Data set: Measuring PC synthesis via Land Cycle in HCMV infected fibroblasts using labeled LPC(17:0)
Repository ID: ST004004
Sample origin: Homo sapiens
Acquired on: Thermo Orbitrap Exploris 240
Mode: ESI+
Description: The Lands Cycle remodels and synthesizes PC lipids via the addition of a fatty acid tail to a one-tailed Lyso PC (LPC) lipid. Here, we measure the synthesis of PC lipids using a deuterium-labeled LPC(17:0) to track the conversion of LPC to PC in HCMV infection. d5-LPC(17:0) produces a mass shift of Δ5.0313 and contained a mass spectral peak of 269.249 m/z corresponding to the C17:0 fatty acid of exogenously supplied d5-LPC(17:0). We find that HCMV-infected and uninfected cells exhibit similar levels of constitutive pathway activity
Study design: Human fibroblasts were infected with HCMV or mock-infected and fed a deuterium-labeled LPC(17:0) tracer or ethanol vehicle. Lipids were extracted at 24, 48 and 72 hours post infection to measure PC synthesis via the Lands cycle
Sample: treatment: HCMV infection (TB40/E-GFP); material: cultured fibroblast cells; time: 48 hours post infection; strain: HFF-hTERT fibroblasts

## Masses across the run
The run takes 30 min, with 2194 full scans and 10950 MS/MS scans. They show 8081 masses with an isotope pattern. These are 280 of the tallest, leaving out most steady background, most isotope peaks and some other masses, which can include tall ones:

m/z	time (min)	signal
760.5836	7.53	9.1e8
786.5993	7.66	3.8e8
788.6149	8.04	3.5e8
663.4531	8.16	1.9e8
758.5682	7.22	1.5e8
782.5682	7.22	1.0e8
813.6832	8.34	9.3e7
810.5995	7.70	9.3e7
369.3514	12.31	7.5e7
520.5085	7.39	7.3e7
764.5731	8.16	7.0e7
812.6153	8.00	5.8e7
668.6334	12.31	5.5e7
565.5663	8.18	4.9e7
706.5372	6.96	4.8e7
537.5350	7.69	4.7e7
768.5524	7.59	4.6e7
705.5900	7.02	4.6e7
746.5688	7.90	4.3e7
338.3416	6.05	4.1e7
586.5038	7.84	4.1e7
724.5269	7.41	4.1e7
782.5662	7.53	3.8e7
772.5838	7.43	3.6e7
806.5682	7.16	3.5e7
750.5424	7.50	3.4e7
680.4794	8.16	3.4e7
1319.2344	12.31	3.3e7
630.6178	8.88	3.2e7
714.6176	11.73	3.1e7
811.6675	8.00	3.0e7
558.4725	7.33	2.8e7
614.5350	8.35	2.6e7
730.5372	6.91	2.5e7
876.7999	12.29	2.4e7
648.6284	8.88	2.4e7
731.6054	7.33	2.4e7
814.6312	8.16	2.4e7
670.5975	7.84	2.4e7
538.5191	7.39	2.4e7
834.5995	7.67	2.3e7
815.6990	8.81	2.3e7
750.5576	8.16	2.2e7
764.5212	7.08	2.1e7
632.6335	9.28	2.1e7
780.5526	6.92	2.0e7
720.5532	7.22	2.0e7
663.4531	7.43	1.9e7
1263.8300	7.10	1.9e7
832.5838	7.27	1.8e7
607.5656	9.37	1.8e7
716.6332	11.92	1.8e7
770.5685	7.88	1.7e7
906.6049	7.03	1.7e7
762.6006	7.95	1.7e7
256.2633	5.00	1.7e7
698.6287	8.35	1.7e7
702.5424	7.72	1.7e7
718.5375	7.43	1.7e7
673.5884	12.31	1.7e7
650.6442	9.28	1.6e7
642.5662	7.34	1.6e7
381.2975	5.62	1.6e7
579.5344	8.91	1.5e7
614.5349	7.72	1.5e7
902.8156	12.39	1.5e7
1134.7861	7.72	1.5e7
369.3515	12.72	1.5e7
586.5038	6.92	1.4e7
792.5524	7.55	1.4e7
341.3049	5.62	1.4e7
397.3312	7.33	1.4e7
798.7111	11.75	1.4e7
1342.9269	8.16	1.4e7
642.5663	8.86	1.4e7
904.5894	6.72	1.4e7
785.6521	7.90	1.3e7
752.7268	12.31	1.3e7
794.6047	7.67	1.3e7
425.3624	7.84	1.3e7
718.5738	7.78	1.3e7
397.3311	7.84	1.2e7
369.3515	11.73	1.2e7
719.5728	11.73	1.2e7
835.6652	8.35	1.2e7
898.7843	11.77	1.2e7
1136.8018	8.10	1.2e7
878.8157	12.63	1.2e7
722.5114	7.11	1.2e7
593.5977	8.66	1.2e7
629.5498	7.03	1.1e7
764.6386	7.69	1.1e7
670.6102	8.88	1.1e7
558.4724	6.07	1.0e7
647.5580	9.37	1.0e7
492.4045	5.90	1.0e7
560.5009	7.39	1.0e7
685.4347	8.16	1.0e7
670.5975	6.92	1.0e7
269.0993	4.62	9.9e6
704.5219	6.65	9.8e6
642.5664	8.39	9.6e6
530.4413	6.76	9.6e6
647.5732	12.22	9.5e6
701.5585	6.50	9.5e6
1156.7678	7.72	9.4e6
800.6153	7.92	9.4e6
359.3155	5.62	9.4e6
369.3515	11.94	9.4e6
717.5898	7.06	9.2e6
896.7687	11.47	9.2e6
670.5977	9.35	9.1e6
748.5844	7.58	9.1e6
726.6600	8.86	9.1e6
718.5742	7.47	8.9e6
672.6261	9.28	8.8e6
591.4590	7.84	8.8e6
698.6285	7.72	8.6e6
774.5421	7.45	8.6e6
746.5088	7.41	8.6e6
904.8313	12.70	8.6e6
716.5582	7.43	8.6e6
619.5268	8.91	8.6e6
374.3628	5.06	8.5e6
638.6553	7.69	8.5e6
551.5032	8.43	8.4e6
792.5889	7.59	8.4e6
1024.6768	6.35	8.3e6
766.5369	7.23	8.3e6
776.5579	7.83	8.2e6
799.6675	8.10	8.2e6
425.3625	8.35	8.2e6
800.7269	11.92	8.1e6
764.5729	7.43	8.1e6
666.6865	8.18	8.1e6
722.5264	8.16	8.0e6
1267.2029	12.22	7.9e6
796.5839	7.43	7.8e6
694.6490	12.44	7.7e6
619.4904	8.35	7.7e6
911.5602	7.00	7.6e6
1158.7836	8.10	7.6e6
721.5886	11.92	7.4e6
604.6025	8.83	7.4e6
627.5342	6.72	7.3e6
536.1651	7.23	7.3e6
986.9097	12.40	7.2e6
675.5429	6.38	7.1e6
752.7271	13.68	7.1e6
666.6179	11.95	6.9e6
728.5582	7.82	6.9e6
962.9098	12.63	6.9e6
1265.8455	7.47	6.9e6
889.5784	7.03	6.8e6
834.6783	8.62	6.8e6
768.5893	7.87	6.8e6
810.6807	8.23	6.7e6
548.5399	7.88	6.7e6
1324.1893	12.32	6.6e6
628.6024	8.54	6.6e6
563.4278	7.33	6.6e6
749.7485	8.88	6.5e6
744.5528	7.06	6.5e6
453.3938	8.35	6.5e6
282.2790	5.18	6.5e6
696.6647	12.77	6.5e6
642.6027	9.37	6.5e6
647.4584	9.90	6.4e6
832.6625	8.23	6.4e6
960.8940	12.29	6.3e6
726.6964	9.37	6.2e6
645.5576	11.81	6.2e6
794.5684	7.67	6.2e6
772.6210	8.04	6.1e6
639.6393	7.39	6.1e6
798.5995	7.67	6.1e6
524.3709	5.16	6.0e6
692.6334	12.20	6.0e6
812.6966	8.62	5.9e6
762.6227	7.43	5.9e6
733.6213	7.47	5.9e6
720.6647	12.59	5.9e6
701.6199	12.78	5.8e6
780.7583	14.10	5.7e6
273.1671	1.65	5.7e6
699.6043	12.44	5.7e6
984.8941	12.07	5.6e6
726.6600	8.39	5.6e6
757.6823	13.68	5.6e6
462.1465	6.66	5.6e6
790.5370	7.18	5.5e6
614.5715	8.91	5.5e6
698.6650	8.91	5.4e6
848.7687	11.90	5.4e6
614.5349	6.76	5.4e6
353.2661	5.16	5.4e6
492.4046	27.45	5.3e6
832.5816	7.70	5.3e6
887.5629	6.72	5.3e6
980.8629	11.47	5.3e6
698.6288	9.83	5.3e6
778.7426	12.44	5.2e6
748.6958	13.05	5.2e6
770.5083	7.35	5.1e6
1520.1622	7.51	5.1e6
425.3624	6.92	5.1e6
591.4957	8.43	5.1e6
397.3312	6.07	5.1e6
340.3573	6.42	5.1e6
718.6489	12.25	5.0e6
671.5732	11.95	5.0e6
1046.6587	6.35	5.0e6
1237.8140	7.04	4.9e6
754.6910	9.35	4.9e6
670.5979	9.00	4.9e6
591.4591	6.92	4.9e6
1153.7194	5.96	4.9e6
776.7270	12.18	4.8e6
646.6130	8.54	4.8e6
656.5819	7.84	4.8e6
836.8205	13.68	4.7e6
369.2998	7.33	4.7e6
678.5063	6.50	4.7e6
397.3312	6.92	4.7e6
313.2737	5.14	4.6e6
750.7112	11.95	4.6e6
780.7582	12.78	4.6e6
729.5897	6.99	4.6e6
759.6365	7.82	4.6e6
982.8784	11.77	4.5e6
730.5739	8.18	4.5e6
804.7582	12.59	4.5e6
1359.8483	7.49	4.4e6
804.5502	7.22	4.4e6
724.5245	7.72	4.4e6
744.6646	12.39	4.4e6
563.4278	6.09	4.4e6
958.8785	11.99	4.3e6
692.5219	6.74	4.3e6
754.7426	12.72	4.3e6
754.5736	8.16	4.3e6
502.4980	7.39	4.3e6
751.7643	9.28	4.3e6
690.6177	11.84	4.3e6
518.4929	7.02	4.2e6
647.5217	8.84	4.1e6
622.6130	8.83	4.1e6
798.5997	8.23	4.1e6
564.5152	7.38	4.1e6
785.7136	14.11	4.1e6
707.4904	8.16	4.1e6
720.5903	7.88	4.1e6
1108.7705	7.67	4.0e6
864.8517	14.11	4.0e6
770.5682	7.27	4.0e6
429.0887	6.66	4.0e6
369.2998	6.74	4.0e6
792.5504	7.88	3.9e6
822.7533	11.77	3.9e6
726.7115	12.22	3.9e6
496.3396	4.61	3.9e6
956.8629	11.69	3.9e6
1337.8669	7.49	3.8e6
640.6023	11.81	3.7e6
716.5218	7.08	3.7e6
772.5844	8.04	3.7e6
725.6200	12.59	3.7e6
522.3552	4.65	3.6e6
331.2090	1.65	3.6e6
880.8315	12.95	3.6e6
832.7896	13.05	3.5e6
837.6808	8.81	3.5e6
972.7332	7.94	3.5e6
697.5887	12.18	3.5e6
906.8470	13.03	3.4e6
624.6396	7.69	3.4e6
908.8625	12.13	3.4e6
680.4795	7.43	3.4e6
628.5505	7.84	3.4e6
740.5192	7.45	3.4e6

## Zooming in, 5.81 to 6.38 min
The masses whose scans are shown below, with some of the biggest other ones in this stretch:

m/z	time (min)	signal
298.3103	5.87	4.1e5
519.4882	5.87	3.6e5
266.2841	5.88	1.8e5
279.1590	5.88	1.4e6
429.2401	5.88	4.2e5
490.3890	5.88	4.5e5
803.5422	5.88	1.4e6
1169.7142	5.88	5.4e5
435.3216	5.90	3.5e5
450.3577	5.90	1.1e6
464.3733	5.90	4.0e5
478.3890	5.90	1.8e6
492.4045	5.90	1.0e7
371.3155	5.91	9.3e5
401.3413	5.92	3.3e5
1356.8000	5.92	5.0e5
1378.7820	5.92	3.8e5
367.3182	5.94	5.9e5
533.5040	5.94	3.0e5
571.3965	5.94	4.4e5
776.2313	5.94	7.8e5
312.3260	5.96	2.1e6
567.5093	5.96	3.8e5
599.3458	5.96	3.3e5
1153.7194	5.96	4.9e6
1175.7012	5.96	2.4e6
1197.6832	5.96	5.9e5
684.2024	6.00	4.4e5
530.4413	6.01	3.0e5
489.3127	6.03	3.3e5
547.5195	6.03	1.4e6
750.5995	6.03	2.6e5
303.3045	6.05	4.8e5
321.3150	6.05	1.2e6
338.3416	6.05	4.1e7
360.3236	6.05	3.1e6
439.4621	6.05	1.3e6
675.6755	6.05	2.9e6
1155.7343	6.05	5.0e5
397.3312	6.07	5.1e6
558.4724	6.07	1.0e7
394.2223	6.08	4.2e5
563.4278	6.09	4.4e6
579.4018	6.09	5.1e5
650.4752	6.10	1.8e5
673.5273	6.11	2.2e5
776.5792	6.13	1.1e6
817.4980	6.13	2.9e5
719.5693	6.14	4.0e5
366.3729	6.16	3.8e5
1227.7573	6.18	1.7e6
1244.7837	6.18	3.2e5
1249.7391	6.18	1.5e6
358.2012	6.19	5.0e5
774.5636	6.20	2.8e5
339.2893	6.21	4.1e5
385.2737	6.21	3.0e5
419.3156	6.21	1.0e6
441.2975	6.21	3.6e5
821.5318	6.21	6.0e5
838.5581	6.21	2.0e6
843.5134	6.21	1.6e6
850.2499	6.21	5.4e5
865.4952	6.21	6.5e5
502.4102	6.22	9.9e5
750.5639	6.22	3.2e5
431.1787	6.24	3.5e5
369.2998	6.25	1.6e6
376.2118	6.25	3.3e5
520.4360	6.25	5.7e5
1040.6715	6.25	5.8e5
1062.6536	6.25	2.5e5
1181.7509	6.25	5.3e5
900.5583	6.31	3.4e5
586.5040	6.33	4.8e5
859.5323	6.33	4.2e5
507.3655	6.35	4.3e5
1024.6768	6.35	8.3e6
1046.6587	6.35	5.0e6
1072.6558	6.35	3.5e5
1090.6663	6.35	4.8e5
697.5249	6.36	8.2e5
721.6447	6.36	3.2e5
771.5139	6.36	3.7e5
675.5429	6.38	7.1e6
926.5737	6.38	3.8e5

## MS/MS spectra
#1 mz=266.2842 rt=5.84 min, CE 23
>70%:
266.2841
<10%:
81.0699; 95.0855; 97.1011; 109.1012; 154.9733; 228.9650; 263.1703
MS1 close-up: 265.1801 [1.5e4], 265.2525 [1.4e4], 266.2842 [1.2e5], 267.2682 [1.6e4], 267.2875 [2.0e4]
The ion is C18H36N+.

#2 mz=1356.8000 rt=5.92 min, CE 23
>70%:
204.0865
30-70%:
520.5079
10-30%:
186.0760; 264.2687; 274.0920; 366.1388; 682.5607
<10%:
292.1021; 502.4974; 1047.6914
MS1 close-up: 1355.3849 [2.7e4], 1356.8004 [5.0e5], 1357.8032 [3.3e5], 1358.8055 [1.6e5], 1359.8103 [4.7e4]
Ion C65H118N3O26+, likely [M+H]+ of C65H117N3O26; structure open.
Candidates for C65H117N3O26 [M+H]+, with the chance of each:
- GM2 d18:1/16:0, CCCCCCCCCCCCCC=CC(O)C(COC1OC(CO)C(OC2OC(CO)C(OC3OC(CO)C(O)C(O)C3NC(C)=O)C(OC3(C(=O)O)CC(O)C(NC(C)=O)C(C(O)C(O)CO)O3)C2O)C(O)C1O)NC(=O)CCCCCCCCCCCCCCC (47%)
- GM2 d20:1/14:0, CCCCCCCCCCCCCCCC=CC(O)C(COC1OC(CO)C(OC2OC(CO)C(OC3OC(CO)C(O)C(O)C3NC(C)=O)C(OC3(C(=O)O)CC(O)C(NC(C)=O)C(C(O)C(O)CO)O3)C2O)C(O)C1O)NC(=O)CCCCCCCCCCCCC (4%)
- CCCCCCCCCCCCCC=CC(O)C(COC1OC(CO)C(OC2OC(CO)C(OC3OC(COC4(C(=O)O)CC(O)C(NC(C)=O)C(C(O)C(O)CO)O4)C(O)C(O)C3NC(C)=O)C(O)C2O)C(O)C1O)NC(=O)CCCCCCCCCCCCCCC (4%)
- other (45%)

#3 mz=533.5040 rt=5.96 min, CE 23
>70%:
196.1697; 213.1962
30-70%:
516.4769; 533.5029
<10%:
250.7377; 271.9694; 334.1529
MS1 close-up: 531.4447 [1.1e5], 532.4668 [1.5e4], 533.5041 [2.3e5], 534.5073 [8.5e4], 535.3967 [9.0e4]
Tentative composition C34H65N2O2+.

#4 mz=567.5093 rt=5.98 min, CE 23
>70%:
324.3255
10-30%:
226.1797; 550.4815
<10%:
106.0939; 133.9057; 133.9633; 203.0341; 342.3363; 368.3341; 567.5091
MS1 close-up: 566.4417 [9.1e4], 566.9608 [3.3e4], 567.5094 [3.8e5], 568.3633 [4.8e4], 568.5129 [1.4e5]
Tentative composition C34H67N2O4+.

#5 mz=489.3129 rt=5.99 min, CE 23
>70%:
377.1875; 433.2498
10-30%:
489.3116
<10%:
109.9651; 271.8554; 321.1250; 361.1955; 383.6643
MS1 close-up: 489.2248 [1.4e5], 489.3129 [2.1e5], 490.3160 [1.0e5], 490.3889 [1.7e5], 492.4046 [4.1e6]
Ion C29H46O4P+, likely [M+H]+ of C29H45O4P; structure open.
Candidates for C29H45O4P [M+H]+, with the chance of each:
- bis(2,4-ditert-butylphenyl) methyl phosphate, COP(=O)(Oc1ccc(C(C)(C)C)cc1C(C)(C)C)Oc1ccc(C(C)(C)C)cc1C(C)(C)C (28%)
- other (72%)

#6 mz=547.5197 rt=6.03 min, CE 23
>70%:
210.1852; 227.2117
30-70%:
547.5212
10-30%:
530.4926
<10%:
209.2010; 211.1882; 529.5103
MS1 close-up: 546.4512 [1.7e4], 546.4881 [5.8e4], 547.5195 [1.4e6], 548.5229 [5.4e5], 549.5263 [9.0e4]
Tentative composition C35H67N2O2+.

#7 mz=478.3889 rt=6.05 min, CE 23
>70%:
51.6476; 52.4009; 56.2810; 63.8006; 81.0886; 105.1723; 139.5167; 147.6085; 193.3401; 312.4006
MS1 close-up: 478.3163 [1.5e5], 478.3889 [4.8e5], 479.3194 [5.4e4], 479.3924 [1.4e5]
Tentative composition C29H52NO4+. A better scan would help confirm this. Much of the strong signal is not assigned to this ion.

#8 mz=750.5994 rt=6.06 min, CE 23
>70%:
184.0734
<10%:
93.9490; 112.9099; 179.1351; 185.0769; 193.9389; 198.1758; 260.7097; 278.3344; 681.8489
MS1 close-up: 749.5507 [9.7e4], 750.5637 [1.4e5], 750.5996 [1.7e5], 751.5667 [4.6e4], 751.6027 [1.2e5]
Tentative formulas, best first: C41H85NO8P+, score 0.51. If right, neutral C41H84NO8P, [M+H]+.

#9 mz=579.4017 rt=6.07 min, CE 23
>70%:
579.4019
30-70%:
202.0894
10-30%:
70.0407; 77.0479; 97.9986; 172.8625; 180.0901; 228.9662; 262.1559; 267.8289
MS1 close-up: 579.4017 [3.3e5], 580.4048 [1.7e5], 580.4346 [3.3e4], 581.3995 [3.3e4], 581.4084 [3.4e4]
Tentative composition C32H60KO6+. This ion alone may not settle the call.

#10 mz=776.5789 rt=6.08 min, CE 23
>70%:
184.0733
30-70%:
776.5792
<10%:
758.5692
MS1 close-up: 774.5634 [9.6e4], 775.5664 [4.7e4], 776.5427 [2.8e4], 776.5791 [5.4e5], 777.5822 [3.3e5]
Tentatively the lipid PC 34:1;O (C42H82NO9P, [M+H]+). A better scan would help confirm this.

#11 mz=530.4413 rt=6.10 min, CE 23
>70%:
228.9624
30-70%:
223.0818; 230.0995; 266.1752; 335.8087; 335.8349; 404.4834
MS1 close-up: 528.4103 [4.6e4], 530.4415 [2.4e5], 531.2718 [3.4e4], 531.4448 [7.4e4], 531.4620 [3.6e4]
Tentative composition C30H60NO6+. A better scan would help confirm this.

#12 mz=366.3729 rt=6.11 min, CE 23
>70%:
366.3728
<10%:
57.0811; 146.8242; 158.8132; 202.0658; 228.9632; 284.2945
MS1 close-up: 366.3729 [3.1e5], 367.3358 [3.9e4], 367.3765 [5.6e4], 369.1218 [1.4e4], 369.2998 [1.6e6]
Tentative composition C24H48NO+.

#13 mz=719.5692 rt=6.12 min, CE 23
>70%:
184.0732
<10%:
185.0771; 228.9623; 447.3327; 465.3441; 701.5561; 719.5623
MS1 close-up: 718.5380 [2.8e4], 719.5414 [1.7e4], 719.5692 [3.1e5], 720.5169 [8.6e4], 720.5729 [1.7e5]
Ion C39H80N2O7P+, likely [M+H]+ of C39H79N2O7P; structure open.

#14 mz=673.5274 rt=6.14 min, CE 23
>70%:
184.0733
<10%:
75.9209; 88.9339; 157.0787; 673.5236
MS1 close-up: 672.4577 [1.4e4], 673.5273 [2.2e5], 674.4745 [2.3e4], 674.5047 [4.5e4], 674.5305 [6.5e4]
Ion C37H74N2O6P+, likely [M+H]+ of C37H73N2O6P; structure open. Likely class: Sphingolipids.

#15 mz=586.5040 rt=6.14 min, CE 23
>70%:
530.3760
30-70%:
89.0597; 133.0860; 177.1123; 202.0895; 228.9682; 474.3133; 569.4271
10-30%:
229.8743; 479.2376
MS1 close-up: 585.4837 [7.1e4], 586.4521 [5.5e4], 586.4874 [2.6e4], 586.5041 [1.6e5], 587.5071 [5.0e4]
The ion is C34H68NO6+. A better scan would help confirm this. Much of the strong signal is not assigned to this ion.

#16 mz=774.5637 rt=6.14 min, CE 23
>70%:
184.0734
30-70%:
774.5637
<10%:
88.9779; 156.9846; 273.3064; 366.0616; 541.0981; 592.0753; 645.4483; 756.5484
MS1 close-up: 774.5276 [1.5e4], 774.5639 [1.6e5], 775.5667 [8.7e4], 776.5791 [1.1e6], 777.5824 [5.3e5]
Probably PC 34:2;O, C42H80NO9P, as [M+H]+.

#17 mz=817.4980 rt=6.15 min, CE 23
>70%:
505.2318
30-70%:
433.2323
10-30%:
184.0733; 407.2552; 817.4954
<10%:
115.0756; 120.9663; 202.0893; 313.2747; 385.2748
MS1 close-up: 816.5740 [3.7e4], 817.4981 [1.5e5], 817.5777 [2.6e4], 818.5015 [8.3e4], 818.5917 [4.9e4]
Tentative composition C44H75NaO10P+.

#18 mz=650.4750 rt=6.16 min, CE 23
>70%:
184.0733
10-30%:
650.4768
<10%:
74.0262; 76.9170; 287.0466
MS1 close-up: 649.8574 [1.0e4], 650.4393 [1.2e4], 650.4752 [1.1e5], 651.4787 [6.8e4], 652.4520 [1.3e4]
Ion C34H69NO8P+, likely [M+H]+ of C34H68NO8P; structure open.

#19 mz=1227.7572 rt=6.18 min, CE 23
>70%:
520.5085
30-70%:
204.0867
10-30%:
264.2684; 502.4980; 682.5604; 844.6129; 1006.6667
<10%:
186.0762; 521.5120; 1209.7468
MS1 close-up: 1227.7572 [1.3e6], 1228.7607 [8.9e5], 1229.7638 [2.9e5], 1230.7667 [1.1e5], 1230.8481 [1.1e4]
The ion is C60H111N2O23+.

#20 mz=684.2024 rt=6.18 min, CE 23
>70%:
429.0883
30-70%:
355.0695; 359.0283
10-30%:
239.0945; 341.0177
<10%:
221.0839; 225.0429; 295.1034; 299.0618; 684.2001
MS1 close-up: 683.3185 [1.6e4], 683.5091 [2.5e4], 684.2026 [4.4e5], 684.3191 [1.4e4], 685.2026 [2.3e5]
Likely siloxane background ion.

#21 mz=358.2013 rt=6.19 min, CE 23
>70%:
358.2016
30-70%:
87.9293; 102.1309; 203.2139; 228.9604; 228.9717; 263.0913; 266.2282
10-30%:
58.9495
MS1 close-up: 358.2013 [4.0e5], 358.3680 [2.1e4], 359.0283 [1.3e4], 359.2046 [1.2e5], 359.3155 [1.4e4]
Tentative composition C21H28NO4+. A better scan would help confirm this.

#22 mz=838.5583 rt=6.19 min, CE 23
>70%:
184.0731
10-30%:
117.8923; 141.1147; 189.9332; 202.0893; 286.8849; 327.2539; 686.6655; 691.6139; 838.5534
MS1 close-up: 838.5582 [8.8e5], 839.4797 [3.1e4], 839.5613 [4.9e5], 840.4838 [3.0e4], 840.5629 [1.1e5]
Tentative composition C46H81NO10P+.

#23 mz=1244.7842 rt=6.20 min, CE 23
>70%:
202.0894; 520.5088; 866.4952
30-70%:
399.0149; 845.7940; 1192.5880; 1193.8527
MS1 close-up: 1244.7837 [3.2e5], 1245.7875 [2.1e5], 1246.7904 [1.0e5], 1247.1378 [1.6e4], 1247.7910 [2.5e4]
The ion is C60H114N3O23+. This ion alone may not settle the call. Much of the strong signal is not assigned to this ion.

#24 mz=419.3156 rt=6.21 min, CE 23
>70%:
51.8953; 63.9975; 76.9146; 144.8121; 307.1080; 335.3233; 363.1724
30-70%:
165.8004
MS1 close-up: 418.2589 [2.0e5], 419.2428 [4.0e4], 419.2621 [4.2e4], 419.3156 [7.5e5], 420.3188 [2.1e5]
The ion is C26H43O4+. A better scan would help confirm this. Much of the strong signal is not assigned to this ion.

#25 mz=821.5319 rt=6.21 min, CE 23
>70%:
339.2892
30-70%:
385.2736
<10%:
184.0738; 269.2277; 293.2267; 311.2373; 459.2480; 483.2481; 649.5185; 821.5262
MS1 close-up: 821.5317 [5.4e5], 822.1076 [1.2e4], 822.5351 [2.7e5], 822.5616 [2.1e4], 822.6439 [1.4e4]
Ion C46H78O10P+, likely [M+H]+ of C46H77O10P; structure open.

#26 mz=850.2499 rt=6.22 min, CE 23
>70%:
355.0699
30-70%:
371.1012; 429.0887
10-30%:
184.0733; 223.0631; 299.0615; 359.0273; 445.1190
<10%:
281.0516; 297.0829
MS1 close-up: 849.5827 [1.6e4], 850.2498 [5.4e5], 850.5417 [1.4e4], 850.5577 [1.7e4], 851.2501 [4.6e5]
Likely siloxane background ion.

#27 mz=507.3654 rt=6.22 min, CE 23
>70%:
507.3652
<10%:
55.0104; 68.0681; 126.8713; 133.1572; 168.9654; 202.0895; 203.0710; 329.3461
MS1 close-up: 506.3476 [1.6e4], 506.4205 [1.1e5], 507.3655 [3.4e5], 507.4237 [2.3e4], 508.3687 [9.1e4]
The ion is C28H52NaO6+. This ion alone may not settle the call.

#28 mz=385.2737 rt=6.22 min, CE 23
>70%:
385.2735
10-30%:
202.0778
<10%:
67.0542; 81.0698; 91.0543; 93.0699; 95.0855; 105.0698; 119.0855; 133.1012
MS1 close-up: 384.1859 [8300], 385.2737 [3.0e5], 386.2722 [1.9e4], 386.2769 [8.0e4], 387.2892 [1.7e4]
Comes out with scan 25, which has this ion among its fragments, so it may be a piece broken off in the ion source. Going by this scan only: The ion is C25H37O3+.

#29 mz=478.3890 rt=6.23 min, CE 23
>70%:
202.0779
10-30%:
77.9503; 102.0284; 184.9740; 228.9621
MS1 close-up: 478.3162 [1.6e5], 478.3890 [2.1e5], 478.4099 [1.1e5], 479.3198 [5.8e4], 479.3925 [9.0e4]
Tentative composition C29H52NO4+. The spectrum may be mixed.

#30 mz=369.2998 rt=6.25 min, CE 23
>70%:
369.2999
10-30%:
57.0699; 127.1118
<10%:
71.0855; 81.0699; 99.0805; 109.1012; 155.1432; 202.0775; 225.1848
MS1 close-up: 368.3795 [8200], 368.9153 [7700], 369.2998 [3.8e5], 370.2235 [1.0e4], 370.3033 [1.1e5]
Tentative composition C22H41O4+.

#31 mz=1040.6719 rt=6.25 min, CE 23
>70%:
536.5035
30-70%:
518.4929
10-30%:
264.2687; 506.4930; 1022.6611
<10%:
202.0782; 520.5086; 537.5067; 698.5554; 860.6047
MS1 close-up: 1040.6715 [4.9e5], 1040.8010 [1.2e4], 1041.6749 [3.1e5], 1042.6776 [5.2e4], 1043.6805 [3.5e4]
Ion C52H98NO19+, likely [M+H]+ of C52H97NO19; structure open.

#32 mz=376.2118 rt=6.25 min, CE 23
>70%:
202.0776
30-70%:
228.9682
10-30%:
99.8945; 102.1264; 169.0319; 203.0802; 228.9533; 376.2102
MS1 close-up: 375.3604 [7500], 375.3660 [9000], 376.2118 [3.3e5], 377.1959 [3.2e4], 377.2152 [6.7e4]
Tentative composition C21H30NO5+. This ion alone may not settle the call.

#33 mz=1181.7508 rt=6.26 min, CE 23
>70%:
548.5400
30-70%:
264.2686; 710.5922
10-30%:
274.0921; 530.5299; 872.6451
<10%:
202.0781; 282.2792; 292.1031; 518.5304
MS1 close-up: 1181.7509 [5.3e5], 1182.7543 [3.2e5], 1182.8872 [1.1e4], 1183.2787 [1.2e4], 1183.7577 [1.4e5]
Ion C59H109N2O21+, likely [M+H]+ of C59H108N2O21; structure open. Much of the strong signal is not assigned to this ion.

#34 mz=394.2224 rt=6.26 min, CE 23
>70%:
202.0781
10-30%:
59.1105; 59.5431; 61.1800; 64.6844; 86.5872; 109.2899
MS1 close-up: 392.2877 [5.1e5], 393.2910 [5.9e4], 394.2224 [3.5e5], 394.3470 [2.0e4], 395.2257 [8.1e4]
Tentative composition C21H32NO6+. A better scan would help confirm this.
Candidates for C21H28O6 [M+NH4]+, with the chance of each:
- Bisphenol A bis(2,3-dihydroxypropyl) ether, CC(C)(c1ccc(OCC(O)CO)cc1)c1ccc(OCC(O)CO)cc1 (11%)
- other (89%)

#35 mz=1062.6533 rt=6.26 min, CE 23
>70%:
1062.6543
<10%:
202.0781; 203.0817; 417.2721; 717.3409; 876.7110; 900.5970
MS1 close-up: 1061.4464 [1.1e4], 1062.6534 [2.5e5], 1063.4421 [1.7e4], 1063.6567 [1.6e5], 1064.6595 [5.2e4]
Appears at about the same time as scan 31, and together they fit one molecule, C52H97NO19, as [M+H]+ there and [M+Na]+ here. The ion is then C52H97NNaO19+.

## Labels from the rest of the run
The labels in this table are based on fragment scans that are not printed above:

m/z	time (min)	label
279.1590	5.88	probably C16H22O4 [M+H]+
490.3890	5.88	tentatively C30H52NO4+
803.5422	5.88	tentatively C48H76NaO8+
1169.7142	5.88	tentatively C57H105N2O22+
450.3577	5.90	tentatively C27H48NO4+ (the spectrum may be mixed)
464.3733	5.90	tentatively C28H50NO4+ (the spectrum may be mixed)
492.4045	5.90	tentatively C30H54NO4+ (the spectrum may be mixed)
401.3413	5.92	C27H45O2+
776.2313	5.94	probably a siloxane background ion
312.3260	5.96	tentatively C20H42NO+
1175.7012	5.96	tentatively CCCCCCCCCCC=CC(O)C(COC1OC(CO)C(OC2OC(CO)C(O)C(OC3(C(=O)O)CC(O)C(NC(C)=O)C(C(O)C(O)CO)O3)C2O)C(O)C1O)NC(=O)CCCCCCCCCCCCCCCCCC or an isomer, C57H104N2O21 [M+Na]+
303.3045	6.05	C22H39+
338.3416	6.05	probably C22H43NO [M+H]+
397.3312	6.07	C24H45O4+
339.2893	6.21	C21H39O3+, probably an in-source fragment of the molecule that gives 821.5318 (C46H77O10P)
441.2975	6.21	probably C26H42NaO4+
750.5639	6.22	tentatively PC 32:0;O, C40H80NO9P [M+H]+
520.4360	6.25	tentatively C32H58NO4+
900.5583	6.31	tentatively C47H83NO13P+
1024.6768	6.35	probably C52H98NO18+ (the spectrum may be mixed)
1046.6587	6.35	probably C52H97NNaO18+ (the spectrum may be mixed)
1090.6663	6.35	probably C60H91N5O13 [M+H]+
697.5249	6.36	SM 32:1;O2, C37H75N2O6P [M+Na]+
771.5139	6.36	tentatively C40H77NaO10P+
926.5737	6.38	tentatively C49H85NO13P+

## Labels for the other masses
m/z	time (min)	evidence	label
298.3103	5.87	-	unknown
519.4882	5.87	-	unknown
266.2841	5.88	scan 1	C18H36N+
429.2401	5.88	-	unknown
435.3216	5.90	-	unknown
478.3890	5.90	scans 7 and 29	tentatively C29H52NO4+ (the spectrum may be mixed)
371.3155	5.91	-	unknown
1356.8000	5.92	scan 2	probably C65H117N3O26 [M+H]+
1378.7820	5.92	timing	probably [M+Na]+ of the molecule that gives 1356.8000 (C65H117N3O26)
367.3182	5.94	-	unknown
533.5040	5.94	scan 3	tentatively C34H65N2O2+
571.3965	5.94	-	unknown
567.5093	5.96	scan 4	tentatively C34H67N2O4+
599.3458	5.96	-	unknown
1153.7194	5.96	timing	probably [M+H]+ of the molecule that gives 1175.7012 (C57H104N2O21)
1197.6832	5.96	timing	probably [M+2Na-H]+ of the molecule that gives 1175.7012 (C57H104N2O21)
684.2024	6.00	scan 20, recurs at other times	probably a siloxane background ion (perhaps background, or a peak's tail)
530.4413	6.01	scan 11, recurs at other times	tentatively C30H60NO6+ (perhaps background, or a peak's tail)
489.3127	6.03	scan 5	probably C29H45O4P [M+H]+
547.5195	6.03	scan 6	tentatively C35H67N2O2+
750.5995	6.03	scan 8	unknown
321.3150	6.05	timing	probably [M+H-NH3]+ of the molecule that gives 338.3416 (C22H43NO)
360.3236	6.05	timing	probably [M+Na]+ of the molecule that gives 338.3416 (C22H43NO)
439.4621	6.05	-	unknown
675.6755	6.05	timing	probably [2M+H]+ of the molecule that gives 338.3416 (C22H43NO)
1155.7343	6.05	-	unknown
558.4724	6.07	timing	probably [M+NH4]+ of the molecule that gives 579.4018 (tentatively C32H60O6)
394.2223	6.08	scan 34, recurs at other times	tentatively C21H32NO6+ (perhaps background, or a peak's tail)
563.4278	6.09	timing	probably [M+Na]+ of the molecule that gives 579.4018 (tentatively C32H60O6)
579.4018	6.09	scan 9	tentatively C32H60KO6+, which with 563.4278 and 558.4724 fits [M+K]+ of C32H60O6
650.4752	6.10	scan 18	probably C34H68NO8P [M+H]+
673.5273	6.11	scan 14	probably C37H73N2O6P [M+H]+
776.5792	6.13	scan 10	tentatively PC 34:1;O, C42H82NO9P [M+H]+
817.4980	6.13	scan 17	tentatively C44H75NaO10P+
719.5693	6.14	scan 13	probably C39H79N2O7P [M+H]+
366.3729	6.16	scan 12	tentatively C24H48NO+
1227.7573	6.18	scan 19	C60H111N2O23+
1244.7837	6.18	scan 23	probably C60H114N3O23+ (the spectrum may be mixed)
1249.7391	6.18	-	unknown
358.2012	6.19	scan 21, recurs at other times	tentatively C21H28NO4+ (perhaps background, or a peak's tail)
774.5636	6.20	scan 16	likely PC 34:2;O, C42H80NO9P [M+H]+
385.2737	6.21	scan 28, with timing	C25H37O3+, probably an in-source fragment of the molecule that gives 821.5318 (C46H77O10P)
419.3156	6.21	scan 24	probably C26H43O4+ (the spectrum may be mixed)
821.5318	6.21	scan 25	probably C46H77O10P [M+H]+
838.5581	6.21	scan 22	tentatively C46H81NO10P+
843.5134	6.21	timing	probably [M+Na]+ of the molecule that gives 821.5318 (C46H77O10P)
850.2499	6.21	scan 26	probably a siloxane background ion
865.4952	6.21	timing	probably [M+2Na-H]+ of the molecule that gives 821.5318 (C46H77O10P)
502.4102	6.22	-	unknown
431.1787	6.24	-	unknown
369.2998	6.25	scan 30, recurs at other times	tentatively C22H41O4+ (perhaps background, or a peak's tail)
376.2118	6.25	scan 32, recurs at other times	tentatively C21H30NO5+ (perhaps background, or a peak's tail)
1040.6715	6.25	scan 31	probably C52H97NO19 [M+H]+
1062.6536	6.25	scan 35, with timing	probably [M+Na]+ of the molecule that gives 1040.6715 (C52H97NO19)
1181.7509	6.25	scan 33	probably C59H108N2O21 [M+H]+ (the spectrum may be mixed)
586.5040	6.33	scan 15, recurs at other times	probably C34H68NO6+ (the spectrum may be mixed) (perhaps background, or a peak's tail)
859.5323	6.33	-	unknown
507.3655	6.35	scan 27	probably C28H52NaO6+
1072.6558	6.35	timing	probably [M+H-H2O]+ of the molecule that gives 1090.6663 (C60H91N5O13)
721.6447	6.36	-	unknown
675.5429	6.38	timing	probably [M+H]+ of the molecule that gives 697.5249 (SM 32:1;O2)

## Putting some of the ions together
- At 5.92 min, 2 masses probably come from one molecule, C65H117N3O26: 1356.8000 [M+H]+ and 1378.7820 [M+Na]+.
- At 5.96 min, 3 masses probably come from one molecule, tentatively CCCCCCCCCCC=CC(O)C(COC1OC(CO)C(OC2OC(CO)C(O)C(OC3(C(=O)O)CC(O)C(NC(C)=O)C(C(O)C(O)CO)O3)C2O)C(O)C1O)NC(=O)CCCCCCCCCCCCCCCCCC or an isomer (C57H104N2O21): 1175.7012 [M+Na]+, 1153.7194 [M+H]+ and 1197.6832 [M+2Na-H]+.
- At 6.05 min, 4 masses probably come from one molecule, C22H43NO: 338.3416 [M+H]+, 360.3236 [M+Na]+, 675.6755 [2M+H]+ and 321.3150 [M+H-NH3]+.
- At 6.09 min, 3 masses probably come from one molecule, C32H60O6: 579.4018 [M+K]+, 563.4278 [M+Na]+ and 558.4724 [M+NH4]+.
- At 6.21 min, 5 masses probably come from one molecule, C46H77O10P: 821.5318 [M+H]+, 843.5134 [M+Na]+, 865.4952 [M+2Na-H]+, 339.2893 fragment and 385.2737 fragment.
- At 6.25 min, 2 masses probably come from one molecule, C52H97NO19: 1040.6715 [M+H]+ and 1062.6536 [M+Na]+.
- At 6.35 min, 2 masses probably come from one molecule, C60H91N5O13: 1090.6663 [M+H]+ and 1072.6558 [M+H-H2O]+.
- At 6.36 min, 2 masses probably come from one molecule, SM 32:1;O2 (C37H75N2O6P): 697.5249 [M+Na]+ and 675.5429 [M+H]+.